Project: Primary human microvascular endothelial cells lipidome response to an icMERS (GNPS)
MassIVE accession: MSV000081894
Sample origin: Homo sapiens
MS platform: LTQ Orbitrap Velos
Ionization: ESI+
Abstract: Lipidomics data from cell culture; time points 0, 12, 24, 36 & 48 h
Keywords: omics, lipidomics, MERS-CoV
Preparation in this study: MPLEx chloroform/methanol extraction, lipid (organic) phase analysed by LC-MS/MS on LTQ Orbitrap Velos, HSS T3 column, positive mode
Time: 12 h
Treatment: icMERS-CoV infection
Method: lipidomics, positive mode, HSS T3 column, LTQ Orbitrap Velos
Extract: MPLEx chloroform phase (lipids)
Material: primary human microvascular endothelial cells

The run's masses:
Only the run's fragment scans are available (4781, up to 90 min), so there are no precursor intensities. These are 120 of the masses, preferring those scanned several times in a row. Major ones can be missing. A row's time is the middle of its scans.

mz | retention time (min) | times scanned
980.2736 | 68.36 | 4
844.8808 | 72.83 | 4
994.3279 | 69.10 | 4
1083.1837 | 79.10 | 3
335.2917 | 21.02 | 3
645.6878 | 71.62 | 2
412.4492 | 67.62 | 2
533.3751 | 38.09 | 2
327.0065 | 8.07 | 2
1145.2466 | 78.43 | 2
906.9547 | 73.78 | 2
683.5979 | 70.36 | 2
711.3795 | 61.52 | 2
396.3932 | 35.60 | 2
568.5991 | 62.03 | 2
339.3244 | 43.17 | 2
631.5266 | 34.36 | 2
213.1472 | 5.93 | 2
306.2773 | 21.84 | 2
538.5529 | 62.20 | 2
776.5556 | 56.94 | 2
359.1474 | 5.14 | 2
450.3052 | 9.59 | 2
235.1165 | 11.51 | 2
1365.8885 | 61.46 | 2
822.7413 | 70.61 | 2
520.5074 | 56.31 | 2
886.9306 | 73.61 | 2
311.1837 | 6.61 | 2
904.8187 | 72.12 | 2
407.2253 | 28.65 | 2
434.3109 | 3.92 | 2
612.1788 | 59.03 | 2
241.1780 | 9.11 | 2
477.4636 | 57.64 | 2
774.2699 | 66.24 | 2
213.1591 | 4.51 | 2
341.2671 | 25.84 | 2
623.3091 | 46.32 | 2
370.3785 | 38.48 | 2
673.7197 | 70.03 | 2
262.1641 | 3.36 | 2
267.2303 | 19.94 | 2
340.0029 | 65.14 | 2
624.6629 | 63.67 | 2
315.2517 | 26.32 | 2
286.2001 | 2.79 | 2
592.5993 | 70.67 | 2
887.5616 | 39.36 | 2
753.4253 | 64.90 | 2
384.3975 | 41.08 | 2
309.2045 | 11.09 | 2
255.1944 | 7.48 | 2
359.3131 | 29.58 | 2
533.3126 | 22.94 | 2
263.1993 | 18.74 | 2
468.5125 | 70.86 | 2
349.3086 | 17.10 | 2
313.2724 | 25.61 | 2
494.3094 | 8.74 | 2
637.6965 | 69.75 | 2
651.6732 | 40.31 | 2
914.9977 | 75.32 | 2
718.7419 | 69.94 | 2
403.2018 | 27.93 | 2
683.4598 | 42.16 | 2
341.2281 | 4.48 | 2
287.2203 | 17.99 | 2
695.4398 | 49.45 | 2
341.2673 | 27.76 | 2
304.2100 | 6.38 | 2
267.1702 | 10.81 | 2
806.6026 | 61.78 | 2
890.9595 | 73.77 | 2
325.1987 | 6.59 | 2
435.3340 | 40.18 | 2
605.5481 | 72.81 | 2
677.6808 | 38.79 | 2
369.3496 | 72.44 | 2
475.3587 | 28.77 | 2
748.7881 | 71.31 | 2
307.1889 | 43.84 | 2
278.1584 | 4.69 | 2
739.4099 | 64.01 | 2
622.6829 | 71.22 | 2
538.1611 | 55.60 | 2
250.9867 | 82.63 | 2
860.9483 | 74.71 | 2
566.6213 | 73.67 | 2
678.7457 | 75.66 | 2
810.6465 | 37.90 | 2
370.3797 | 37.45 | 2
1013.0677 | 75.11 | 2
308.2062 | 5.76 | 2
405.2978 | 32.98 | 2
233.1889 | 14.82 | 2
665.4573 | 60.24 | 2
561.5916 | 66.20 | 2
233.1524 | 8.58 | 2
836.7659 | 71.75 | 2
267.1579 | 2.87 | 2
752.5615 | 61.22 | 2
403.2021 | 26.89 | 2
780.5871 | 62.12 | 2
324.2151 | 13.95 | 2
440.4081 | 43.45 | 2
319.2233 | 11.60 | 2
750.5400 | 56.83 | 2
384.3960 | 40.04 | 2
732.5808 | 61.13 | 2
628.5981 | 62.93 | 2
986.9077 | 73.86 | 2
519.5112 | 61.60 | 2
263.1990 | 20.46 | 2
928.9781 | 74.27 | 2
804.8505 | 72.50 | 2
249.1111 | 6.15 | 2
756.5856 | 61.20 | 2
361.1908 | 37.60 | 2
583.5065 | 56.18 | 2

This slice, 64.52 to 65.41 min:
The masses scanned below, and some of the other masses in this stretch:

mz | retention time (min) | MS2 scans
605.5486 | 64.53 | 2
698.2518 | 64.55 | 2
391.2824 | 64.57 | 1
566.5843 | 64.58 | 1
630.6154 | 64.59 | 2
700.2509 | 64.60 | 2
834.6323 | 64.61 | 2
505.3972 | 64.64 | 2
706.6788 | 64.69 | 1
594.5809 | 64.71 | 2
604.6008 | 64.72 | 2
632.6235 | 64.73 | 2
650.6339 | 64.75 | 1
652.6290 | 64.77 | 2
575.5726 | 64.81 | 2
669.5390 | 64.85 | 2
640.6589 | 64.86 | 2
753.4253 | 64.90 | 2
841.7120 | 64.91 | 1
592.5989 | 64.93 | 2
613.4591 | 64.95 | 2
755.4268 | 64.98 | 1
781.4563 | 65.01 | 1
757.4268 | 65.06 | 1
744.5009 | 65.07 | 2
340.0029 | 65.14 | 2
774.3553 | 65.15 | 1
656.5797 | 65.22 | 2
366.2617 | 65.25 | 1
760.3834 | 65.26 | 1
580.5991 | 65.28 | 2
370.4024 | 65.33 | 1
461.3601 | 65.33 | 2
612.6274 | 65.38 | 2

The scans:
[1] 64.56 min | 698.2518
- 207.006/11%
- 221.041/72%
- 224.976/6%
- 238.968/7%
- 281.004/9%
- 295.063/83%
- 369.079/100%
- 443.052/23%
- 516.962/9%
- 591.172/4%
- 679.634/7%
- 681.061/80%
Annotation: Likely siloxane background ion. This scan alone may not settle the call. Confidence 0.93.

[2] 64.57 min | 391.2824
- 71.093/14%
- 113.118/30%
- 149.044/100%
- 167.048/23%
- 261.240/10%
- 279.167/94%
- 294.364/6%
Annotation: Likely siloxane background ion. Confidence 0.95.

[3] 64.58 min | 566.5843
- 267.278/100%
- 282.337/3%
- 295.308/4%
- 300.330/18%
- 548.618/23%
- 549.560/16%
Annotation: Best ion formula, uncertain: C37H76NO2+. This scan alone may not settle the call. Much of the strong signal is not assigned to this ion.

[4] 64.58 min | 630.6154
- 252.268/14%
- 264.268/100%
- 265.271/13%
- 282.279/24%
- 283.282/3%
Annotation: Lipid: Cer 18:1;O2/24:1 (C42H81NO3, [M+H-H2O]+). Double-bond positions are not determined.
Assigned peaks:
282.279: C18H36NO+
264.268: C18H34N+
252.268: C17H34N+

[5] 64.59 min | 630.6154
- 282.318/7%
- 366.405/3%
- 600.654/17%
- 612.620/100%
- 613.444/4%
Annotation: The ion is C42H80NO2+. This scan alone may not settle the call. Much of the strong signal is not assigned to this ion.

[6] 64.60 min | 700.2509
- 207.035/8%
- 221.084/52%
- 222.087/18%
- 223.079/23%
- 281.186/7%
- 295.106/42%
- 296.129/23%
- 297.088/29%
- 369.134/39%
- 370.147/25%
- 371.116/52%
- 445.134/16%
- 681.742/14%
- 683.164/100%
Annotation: Likely siloxane background ion. This scan alone may not settle the call. Confidence 0.93.

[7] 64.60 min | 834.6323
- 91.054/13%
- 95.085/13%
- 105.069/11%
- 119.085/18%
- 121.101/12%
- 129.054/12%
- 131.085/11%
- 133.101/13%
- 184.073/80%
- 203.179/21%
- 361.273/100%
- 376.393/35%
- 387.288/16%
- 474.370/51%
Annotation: The ion is C49H89NO7P+. Confidence 0.93.
Assigned peaks:
474.370: C26H53NO4P+
387.288: C25H39O3+
376.393: C26H50N+
361.273: C23H37O3+
203.179: C15H23+
184.073: C5H15NO4P+
133.101: C10H13+
131.085: C10H11+
129.054: C6H9O3+
121.101: C9H13+
119.085: C9H11+
105.069: C8H9+
95.085: C7H11+
91.054: C7H7+

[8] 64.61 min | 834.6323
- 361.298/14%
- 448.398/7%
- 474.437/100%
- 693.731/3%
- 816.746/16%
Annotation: The ion is C49H89NO7P+. This scan alone may not settle the call.

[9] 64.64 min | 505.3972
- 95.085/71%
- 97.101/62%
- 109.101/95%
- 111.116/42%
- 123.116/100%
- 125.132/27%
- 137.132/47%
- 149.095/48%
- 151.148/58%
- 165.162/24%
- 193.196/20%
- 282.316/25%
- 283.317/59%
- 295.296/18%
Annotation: Likely siloxane background ion. This scan alone may not settle the call. Confidence 0.93.

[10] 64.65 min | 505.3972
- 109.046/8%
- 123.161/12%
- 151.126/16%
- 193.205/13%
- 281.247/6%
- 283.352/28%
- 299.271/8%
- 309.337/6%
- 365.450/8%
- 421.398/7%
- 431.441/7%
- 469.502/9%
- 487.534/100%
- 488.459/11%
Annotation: Likely siloxane background ion. This scan alone may not settle the call. Confidence 0.93.

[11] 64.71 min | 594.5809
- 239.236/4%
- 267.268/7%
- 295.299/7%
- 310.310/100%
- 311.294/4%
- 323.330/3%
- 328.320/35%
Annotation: C38H76NO3+; most likely C38H75NO3 as [M+H]+. No structure assigned. Confidence 0.98. Class: Fatty Acyls.
Assigned peaks:
328.320: C20H42NO2+
311.294: C20H39O2+
310.310: C20H40NO+
295.299: C20H39O+
267.268: C18H35O+
239.236: C16H31O+
Possible structures for C38H75NO3 [M+H]+ (probability):
2-(octadecanoylamino)ethyl octadecanoate, CCCCCCCCCCCCCCCCCC(=O)NCCOC(=O)CCCCCCCCCCCCCCCCC (0.18)
N-(2-hydroxyethyl)-N-octadecanoyloctadecanamide, CCCCCCCCCCCCCCCCCC(=O)N(CCO)C(=O)CCCCCCCCCCCCCCCCC (0.03)
none of these (0.79)

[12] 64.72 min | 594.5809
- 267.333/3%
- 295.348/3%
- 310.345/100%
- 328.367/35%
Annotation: Best ion formula, uncertain: C38H76NO3+. Confidence 0.51.
Assigned peaks:
310.345: C21H44N+

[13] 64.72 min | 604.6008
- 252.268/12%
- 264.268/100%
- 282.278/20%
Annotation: [M+H-H2O]+ of Cer 18:1;O2/22:0, C40H79NO3 (rule-based lipid annotation).
Assigned peaks:
282.278: C18H36NO+
264.268: C18H34N+
252.268: C17H34N+

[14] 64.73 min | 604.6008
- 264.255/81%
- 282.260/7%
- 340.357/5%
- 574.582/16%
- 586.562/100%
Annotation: The ion is C40H78NO2+. This scan alone may not settle the call. Much of the strong signal is not assigned to this ion.

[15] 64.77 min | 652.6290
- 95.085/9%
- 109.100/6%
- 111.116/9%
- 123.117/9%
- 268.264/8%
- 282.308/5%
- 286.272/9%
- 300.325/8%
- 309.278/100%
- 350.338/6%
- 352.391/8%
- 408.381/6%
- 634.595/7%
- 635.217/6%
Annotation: Likely inorganic or metal-containing ion. This scan alone may not settle the call. Confidence 0.77.

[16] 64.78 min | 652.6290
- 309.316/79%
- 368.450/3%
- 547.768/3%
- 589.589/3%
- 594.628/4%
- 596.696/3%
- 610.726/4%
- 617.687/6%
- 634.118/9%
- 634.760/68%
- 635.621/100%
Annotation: Likely inorganic or metal-containing ion. Confidence 0.65.

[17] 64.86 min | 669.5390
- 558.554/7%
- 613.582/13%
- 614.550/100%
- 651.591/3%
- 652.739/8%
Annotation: Likely inorganic or metal-containing ion. Confidence 0.65.

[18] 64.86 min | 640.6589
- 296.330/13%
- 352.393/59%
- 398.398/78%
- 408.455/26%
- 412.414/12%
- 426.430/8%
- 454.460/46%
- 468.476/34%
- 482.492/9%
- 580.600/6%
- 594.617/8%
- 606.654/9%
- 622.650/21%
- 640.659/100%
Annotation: Best ion formula, uncertain: C41H86NO3+. Confidence 0.59.
Assigned peaks:
640.659: C41H86NO3+ (precursor)
622.650: C41H84NO2+
594.617: C39H80NO2+
580.600: C38H78NO2+
482.492: C31H64NO2+
468.476: C30H62NO2+
454.460: C29H60NO2+
426.430: C27H56NO2+
412.414: C26H54NO2+
408.455: C28H58N+
398.398: C25H52NO2+
352.393: C24H50N+
296.330: C20H42N+

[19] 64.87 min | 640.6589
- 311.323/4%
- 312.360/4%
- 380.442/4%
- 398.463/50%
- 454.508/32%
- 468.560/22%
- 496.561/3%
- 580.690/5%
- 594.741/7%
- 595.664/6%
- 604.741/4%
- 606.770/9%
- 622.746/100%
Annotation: Likely inorganic or metal-containing ion. Confidence 0.65.

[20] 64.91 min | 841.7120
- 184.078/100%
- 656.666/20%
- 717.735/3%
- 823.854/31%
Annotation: The ion is C49H98N2O6P+. Much of the strong signal is not assigned to this ion.

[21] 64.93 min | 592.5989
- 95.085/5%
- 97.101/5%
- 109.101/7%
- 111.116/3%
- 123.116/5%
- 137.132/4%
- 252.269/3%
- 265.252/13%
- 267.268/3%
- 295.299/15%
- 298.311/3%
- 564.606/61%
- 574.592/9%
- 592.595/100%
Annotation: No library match. Ranked ion formulas (unconfirmed): C39H78NO2+ 0.75. Assuming C39H78NO2+: assigned product ions: 574.592 C39H76NO+, 564.606 C38H78NO+, 298.311 C19H40NO+, 295.299 C20H39O+, 267.268 C18H35O+, 265.252 C18H33O+, 252.269 C17H34N+, 137.132 C10H17+, 123.116 C9H15+, 111.116 C8H15+, 109.101 C8H13+, 97.101 C7H13+, 95.085 C7H11+. Precursor loses CO to 564.606.

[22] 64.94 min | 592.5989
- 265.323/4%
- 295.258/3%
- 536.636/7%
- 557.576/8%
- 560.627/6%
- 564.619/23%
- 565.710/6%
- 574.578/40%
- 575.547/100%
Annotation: Likely inorganic or metal-containing ion. Confidence 0.65.

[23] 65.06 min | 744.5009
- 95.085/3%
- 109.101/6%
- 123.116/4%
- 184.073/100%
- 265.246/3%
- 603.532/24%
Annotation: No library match. Ranked ion formulas (unconfirmed): C43H70NO9+ 0.40. Fragments with one fitting formula: 109.101 C8H13+.

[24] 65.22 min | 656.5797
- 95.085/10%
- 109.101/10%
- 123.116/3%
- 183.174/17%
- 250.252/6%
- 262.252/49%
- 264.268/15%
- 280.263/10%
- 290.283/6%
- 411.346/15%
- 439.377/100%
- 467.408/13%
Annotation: The ion is C39H78NO6+. Confidence 1.00. Class: Glycerolipids.
Assigned peaks:
467.408: C29H55O4+
439.377: C27H51O4+
411.346: C25H47O4+
290.283: C20H36N+
280.263: C18H34NO+
264.268: C18H34N+
262.252: C18H32N+
250.252: C17H32N+
183.174: C12H23O+
109.101: C8H13+
95.085: C7H11+

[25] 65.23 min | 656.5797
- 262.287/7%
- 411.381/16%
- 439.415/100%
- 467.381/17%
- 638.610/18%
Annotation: Best ion formula, uncertain: C39H78NO6+.
Assigned peaks:
439.415: C28H55O3+
411.381: C26H51O3+

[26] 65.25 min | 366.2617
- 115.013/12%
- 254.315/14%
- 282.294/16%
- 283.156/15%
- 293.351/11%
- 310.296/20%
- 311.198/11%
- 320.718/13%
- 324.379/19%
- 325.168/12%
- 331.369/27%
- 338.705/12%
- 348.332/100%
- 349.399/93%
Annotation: Best ion formula, uncertain: C21H36NO4+. This scan alone may not settle the call.

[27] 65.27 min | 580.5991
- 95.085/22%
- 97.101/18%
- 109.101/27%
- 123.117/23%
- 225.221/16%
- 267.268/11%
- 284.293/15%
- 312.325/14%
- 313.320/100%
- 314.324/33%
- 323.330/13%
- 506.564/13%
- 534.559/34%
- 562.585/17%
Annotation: Best ion formula, uncertain: C38H78NO2+. This scan alone may not settle the call. Confidence 0.78.
Assigned peaks:
534.559: C36H72NO+
506.564: C35H72N+
323.330: C22H43O+
312.325: C20H42NO+
284.293: C18H38NO+
267.268: C18H35O+
225.221: C15H29O+
123.117: C9H15+
109.101: C8H13+
97.101: C7H13+
95.085: C7H11+

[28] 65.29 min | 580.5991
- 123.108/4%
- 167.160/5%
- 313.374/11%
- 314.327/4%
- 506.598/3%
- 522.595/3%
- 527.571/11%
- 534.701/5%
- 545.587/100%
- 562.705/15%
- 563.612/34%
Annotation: Best ion formula, uncertain: C38H78NO2+. This scan alone may not settle the call. Confidence 0.78.

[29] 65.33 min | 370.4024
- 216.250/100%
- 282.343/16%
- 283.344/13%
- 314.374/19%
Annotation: The ion is C24H52NO+. This scan alone may not settle the call.

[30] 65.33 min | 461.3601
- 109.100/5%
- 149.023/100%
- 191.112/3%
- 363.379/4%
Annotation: Best ion formula, uncertain: C29H49O4+. Confidence 0.79. Class: Benzene and substituted derivatives.
Assigned peaks:
149.023: C8H5O3+
109.100: C8H13+
Possible structures for C29H48O4 [M+H]+ (probability):
1-O-decyl 2-O-undecyl benzene-1,2-dicarboxylate, CCCCCCCCCCCOC(=O)c1ccccc1C(=O)OCCCCCCCCCC (0.27)
1-O-decyl 2-O-(9-methyldecyl) benzene-1,2-dicarboxylate, CCCCCCCCCCOC(=O)c1ccccc1C(=O)OCCCCCCCCC(C)C (0.09)
2-O-(8-methylnonyl) 1-O-undecyl benzene-1,2-dicarboxylate, CCCCCCCCCCCOC(=O)c1ccccc1C(=O)OCCCCCCCC(C)C (0.06)
CCCCCCCCCCCCCOC(=O)c1ccccc1C(=O)OC(C)CCCC(C)C (0.03)
none of these (0.55)

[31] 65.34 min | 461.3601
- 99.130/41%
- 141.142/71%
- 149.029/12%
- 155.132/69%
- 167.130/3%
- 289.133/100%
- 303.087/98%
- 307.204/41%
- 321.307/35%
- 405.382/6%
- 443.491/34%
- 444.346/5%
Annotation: Best ion formula, uncertain: C29H49O4+. This scan alone may not settle the call. Much of the strong signal is not assigned to this ion.

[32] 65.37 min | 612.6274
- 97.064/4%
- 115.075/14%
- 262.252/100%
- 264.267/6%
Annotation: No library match. Ranked ion formulas (unconfirmed): C39H82NO3+ 0.82. Assuming C39H82NO3+: peaks explained: 264.267 C18H34N+, 262.252 C18H32N+, 115.075 C6H11O2+.

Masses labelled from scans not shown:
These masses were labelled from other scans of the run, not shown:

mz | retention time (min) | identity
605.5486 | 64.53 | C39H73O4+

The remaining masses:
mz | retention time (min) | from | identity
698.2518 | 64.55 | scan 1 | probably a siloxane background ion
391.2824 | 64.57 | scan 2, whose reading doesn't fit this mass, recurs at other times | not assigned (perhaps background, or a peak's tail)
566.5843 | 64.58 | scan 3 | tentatively C37H76NO2+ (the spectrum may be mixed)
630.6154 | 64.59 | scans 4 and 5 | Cer 18:1;O2/24:1, C42H81NO3 [M+H-H2O]+
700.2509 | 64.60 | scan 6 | probably a siloxane background ion
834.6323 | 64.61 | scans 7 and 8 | C49H89NO7P+
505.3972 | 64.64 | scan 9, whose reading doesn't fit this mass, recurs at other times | not assigned (perhaps background, or a peak's tail)
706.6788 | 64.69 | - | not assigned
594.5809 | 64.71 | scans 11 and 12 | probably C38H75NO3 [M+H]+
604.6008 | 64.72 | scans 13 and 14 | Cer 18:1;O2/22:0, C40H79NO3 [M+H-H2O]+
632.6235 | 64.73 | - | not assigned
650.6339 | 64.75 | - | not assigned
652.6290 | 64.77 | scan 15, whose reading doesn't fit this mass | not assigned
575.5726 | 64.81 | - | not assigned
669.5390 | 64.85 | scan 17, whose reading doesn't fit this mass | not assigned
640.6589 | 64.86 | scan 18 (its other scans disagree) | tentatively C41H86NO3+
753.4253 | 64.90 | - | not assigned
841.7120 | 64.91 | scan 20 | probably C49H98N2O6P+ (the spectrum may be mixed)
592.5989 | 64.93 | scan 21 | not assigned
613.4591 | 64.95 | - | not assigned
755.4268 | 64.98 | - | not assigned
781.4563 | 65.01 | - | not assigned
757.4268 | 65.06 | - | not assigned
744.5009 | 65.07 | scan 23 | not assigned
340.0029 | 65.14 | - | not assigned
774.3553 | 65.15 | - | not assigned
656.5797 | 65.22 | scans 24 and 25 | C39H78NO6+
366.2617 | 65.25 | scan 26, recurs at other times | tentatively C21H36NO4+ (perhaps background, or a peak's tail)
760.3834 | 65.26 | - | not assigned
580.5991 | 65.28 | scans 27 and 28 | tentatively C38H78NO2+
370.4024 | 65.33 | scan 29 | probably C24H52NO+
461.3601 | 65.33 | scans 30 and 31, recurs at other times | tentatively C29H49O4+ (perhaps background, or a peak's tail)
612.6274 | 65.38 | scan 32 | not assigned